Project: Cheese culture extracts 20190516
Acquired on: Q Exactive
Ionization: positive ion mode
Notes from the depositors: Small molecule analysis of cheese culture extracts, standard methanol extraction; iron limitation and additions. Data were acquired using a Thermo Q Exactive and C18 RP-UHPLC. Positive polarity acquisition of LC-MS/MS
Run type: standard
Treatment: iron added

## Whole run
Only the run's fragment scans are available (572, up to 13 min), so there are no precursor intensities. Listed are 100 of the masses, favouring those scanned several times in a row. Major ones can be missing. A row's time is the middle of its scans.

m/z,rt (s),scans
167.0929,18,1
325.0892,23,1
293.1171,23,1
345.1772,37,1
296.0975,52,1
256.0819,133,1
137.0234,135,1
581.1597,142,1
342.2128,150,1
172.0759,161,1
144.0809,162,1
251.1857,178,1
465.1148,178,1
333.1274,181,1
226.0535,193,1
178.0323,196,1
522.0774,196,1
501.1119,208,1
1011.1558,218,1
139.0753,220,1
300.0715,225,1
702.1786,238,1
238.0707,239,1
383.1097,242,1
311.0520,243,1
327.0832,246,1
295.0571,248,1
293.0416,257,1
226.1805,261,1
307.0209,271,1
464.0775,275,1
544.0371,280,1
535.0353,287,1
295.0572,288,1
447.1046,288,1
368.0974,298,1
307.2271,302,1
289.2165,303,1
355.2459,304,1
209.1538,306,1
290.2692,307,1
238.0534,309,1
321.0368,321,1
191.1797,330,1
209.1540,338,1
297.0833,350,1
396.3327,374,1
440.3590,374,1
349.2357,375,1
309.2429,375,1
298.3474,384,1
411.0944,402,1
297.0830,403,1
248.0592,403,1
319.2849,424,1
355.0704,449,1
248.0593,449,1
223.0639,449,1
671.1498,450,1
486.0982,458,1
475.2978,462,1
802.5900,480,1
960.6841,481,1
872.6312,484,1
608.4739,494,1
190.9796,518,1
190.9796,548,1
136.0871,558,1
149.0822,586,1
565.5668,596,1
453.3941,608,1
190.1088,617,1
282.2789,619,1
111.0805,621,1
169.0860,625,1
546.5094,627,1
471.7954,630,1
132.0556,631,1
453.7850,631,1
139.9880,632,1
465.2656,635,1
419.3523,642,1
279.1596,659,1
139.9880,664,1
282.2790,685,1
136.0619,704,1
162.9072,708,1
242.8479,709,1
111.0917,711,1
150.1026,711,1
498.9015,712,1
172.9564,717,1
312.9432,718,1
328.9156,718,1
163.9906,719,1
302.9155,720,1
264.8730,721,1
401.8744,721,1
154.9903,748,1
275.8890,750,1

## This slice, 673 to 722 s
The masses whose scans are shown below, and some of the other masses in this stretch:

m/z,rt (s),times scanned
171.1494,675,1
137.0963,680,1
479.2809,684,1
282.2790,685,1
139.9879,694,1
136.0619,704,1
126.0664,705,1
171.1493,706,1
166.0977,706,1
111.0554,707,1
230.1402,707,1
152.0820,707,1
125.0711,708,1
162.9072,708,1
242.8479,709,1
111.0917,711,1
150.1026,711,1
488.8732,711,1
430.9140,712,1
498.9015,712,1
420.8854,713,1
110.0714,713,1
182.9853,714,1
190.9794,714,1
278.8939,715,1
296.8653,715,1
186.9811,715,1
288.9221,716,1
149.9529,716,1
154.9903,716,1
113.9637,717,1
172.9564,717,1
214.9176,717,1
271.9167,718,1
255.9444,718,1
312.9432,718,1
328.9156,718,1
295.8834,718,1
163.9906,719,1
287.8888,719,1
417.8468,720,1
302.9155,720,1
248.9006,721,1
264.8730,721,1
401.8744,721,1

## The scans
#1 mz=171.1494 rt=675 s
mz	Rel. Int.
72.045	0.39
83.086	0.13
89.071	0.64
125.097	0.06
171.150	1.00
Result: C9H19N2O+; most likely C9H18N2O as [M+H]+. No structure assigned. Confidence 0.90.
Assigned peaks: m/z 171.150 precursor | m/z 125.097 C8H13O+ loss of CH6N2 | m/z 89.071 C3H9N2O+ loss of C6H10 | m/z 83.086 C6H11+ loss of C3H8N2O | m/z 72.045 C3H6NO+ loss of C6H13N
Possible structures for C9H18N2O [M+H]+ (probability): 3-Cyclohexyl-1,1-dimethylurea, CN(C)C(=O)NC1CCCCC1, p=14% | something else, p=86%

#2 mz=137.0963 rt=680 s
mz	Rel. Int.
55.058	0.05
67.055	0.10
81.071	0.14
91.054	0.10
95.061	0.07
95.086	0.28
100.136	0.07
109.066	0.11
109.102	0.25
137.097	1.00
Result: The ion is C9H13O+. Confidence 1.00.
Assigned peaks: m/z 137.097 precursor | m/z 109.102 C8H13+ loss of CO | m/z 109.066 C7H9O+ loss of C2H4 | m/z 95.086 C7H11+ loss of C2H2O | m/z 91.054 C7H7+ loss of C2H6O | m/z 81.071 C6H9+ loss of C3H4O | m/z 67.055 C5H7+ loss of C4H6O
Possible structures for C9H12O [M+H]+ (probability): 4-Ethyl-2-methylphenol, CCc1ccc(O)c(C)c1, p=5% | 2-Ethyl-6-methylphenol, CCc1cccc(C)c1O, p=4% | Cc1ccc(C(C)O)cc1, p=4% | 2-Ethyl-4-methylphenol, CCc1cc(C)ccc1O, p=3% | something else, p=84%

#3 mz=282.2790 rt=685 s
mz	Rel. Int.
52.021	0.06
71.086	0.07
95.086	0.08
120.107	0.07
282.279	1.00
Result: The ion is C18H36NO+. May be an in-source fragment. Confidence 1.00.
Assigned peaks: m/z 282.279 precursor | m/z 95.086 C7H11+ | m/z 71.086 C5H11+

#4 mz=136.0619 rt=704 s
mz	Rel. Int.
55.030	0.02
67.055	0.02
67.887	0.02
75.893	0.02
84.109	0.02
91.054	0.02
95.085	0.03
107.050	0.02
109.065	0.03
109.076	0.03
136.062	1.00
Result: Tentative composition C5H6N5+.

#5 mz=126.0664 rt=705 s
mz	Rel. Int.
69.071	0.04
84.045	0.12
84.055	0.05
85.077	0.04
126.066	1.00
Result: Tentatively 2-amino-4-hydroxy-6-methylpyrimidine, Cc1cc(O)nc(N)n1 (C5H7N3O, [M+H]+). Confidence 0.60.
Assigned peaks: m/z 126.066 precursor | m/z 84.055 C3H6N3+ loss of C2H2O | m/z 84.045 C4H6NO+ loss of CH2N2
Possible structures for C5H7N3O [M+H]+ (probability): 2-amino-4-hydroxy-6-methylpyrimidine, Cc1cc(O)nc(N)n1, p=60% | (5-oxopyrrolidin-3-yl)cyanamide, N#CNC1CNC(=O)C1, p=4% | something else, p=36%

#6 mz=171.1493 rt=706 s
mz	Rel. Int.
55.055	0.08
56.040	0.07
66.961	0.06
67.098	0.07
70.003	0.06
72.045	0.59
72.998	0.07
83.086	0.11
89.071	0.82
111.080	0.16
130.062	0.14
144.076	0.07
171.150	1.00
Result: Tentatively 3-Cyclohexyl-1,1-dimethylurea, CN(C)C(=O)NC1CCCCC1 or a related isomer (C9H18N2O, [M+H]+). Confidence 0.55.
Assigned peaks: m/z 171.150 precursor | m/z 111.080 C7H11O+ loss of C2H8N2 | m/z 89.071 C3H9N2O+ loss of C6H10 | m/z 83.086 C6H11+ loss of C3H8N2O | m/z 72.045 C3H6NO+ loss of C6H13N | m/z 55.055 C4H7+
Possible structures for C9H18N2O [M+H]+ (probability): 3-Cyclohexyl-1,1-dimethylurea, CN(C)C(=O)NC1CCCCC1, p=32% | something else, p=68%

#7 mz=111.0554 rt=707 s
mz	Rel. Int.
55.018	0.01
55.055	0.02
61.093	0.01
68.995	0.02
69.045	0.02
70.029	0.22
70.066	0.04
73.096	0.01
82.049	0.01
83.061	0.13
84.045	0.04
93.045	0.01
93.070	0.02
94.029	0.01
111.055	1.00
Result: The ion is C5H7N2O+. Confidence 1.00.
Assigned peaks: m/z 111.055 precursor | m/z 94.029 C5H4NO+ loss of NH3 | m/z 93.045 C5H5N2+ loss of H2O | m/z 84.045 C4H6NO+ loss of HCN | m/z 83.061 C4H7N2+ loss of CO | m/z 70.029 C3H4NO+ loss of C2H3N | m/z 69.045 C3H5N2+ loss of C2H2O | m/z 55.055 C4H7+ loss of CN2O | m/z 55.018 C3H3O+ loss of C2H4N2

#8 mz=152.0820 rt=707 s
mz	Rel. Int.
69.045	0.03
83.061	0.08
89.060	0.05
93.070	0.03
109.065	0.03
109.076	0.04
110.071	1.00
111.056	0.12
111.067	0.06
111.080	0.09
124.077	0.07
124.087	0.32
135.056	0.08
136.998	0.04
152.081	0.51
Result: The ion is C7H10N3O+. Confidence 1.00.
Assigned peaks: m/z 152.081 precursor | m/z 135.056 C7H7N2O+ loss of NH3 | m/z 124.087 C6H10N3+ loss of CO | m/z 111.056 C5H7N2O+ loss of C2H3N | m/z 110.071 C5H8N3+ loss of C2H2O | m/z 83.061 C4H7N2+ loss of C3H3NO

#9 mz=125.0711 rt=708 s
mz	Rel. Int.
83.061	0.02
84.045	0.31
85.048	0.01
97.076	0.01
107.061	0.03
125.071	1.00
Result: The ion is C6H9N2O+. Confidence 1.00.
Assigned peaks: m/z 125.071 precursor | m/z 107.061 C6H7N2+ loss of H2O | m/z 84.045 C4H6NO+ loss of C2H3N | m/z 83.061 C4H7N2+ loss of C2H2O

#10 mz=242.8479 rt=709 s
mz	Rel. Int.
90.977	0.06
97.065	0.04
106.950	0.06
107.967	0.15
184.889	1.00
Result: Reads as inorganic or metal-containing ion. Confidence 0.80.

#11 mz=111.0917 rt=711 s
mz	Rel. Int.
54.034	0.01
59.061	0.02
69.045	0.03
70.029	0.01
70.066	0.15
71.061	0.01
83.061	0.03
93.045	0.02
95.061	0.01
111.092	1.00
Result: The ion is C6H11N2+. Confidence 1.00.
Assigned peaks: m/z 111.092 precursor | m/z 95.061 C5H7N2+ loss of CH4 | m/z 83.061 C4H7N2+ loss of C2H4 | m/z 71.061 C3H7N2+ loss of C3H4 | m/z 70.066 C4H8N+ loss of C2H3N | m/z 69.045 C3H5N2+ loss of C3H6 | m/z 59.061 C2H7N2+ loss of C4H4 | m/z 54.034 C3H4N+ loss of C3H7N

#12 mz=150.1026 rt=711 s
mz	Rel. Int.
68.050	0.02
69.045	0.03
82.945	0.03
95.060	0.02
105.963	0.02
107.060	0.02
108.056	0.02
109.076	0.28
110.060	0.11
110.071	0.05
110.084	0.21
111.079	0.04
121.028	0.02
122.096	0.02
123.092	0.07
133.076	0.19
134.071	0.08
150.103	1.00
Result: The ion is C8H12N3+. Confidence 1.00.
Assigned peaks: m/z 150.103 precursor | m/z 134.071 C7H8N3+ loss of CH4 | m/z 133.076 C8H9N2+ loss of NH3 | m/z 123.092 C7H11N2+ loss of HCN | m/z 110.071 C5H8N3+ loss of C3H4 | m/z 109.076 C6H9N2+ loss of C2H3N | m/z 108.056 C5H6N3+ loss of C3H6 | m/z 107.060 C6H7N2+ loss of C2H5N | m/z 95.060 C5H7N2+ loss of C3H5N | m/z 69.045 C3H5N2+ loss of C5H7N | m/z 68.050 C4H6N+ loss of C4H6N2

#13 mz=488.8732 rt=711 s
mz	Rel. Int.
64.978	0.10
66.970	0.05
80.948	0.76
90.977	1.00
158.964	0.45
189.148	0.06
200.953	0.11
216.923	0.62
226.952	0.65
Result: Reads as inorganic or metal-containing ion. Confidence 0.80.

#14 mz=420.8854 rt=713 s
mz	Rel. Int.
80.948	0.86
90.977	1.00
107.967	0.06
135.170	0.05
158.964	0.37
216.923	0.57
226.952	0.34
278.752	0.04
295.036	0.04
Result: Reads as inorganic or metal-containing ion. Confidence 0.80.

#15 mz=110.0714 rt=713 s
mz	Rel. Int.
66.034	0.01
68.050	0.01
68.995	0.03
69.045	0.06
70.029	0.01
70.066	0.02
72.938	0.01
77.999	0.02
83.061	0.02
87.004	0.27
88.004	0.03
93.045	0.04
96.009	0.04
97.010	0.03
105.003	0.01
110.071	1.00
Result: C5H8N3+; most likely C5H7N3 as [M+H]+. No structure assigned.

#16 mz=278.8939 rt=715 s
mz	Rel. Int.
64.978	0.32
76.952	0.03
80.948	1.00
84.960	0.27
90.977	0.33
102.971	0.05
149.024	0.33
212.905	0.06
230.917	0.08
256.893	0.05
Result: Reads as inorganic or metal-containing ion. Confidence 0.80.

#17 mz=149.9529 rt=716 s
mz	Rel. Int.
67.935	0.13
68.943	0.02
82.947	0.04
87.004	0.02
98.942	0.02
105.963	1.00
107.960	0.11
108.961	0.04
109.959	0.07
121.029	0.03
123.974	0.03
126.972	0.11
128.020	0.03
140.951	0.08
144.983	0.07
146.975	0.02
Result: Reads as inorganic or metal-containing ion. Confidence 0.80.

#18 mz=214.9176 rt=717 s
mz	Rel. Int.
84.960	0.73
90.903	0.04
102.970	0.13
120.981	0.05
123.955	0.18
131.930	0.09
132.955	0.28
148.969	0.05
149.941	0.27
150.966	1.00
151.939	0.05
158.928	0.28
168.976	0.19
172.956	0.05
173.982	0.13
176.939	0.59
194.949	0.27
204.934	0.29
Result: Reads as inorganic or metal-containing ion. Confidence 0.80.

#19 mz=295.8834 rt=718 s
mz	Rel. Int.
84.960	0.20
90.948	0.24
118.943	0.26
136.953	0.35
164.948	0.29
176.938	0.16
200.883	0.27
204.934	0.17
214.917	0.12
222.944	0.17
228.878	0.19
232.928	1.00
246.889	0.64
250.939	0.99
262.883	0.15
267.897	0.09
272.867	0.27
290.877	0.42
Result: Reads as inorganic or metal-containing ion. Confidence 0.65.

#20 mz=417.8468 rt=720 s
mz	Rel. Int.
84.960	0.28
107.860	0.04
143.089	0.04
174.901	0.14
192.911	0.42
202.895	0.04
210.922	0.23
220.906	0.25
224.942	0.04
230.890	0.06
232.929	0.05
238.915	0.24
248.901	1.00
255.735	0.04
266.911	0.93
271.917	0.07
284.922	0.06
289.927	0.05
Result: Reads as inorganic or metal-containing ion. Confidence 0.80.

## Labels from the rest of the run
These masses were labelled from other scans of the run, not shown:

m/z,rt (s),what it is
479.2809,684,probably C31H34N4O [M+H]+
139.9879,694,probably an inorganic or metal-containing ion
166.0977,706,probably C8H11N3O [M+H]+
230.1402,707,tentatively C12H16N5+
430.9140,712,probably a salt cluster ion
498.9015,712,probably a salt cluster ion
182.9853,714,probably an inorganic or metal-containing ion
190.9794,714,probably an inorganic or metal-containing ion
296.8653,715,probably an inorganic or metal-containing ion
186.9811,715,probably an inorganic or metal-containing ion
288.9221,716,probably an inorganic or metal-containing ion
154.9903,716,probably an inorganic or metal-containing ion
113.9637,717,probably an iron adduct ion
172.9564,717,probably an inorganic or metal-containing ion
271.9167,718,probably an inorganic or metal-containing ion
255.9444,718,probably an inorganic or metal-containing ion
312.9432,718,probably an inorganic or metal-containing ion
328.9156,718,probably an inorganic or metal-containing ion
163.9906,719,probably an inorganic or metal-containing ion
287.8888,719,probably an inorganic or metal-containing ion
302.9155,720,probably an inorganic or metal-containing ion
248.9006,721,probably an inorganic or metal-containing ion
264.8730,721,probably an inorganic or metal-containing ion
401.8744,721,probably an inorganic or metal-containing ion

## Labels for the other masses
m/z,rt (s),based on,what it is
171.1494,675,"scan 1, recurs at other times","probably C9H18N2O [M+H]+ (perhaps background, or a peak's tail)"
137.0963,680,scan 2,C9H13O+
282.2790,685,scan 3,C18H36NO+
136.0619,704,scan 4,tentatively C5H6N5+
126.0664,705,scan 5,"tentatively 2-amino-4-hydroxy-6-methylpyrimidine, C5H7N3O [M+H]+"
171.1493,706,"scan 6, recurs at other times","tentatively 3-Cyclohexyl-1,1-dimethylurea or an isomer, C9H18N2O [M+H]+ (perhaps background, or a peak's tail)"
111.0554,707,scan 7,C5H7N2O+
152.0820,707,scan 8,C7H10N3O+
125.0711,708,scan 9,C6H9N2O+
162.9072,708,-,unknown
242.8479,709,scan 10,probably an inorganic or metal-containing ion
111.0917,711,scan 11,C6H11N2+
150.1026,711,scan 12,C8H12N3+
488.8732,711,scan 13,probably an inorganic or metal-containing ion
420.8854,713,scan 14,probably an inorganic or metal-containing ion
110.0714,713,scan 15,probably C5H7N3 [M+H]+
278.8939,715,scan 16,probably an inorganic or metal-containing ion
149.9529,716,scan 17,probably an inorganic or metal-containing ion
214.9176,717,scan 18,probably an inorganic or metal-containing ion
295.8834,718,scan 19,probably an inorganic or metal-containing ion
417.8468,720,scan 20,probably an inorganic or metal-containing ion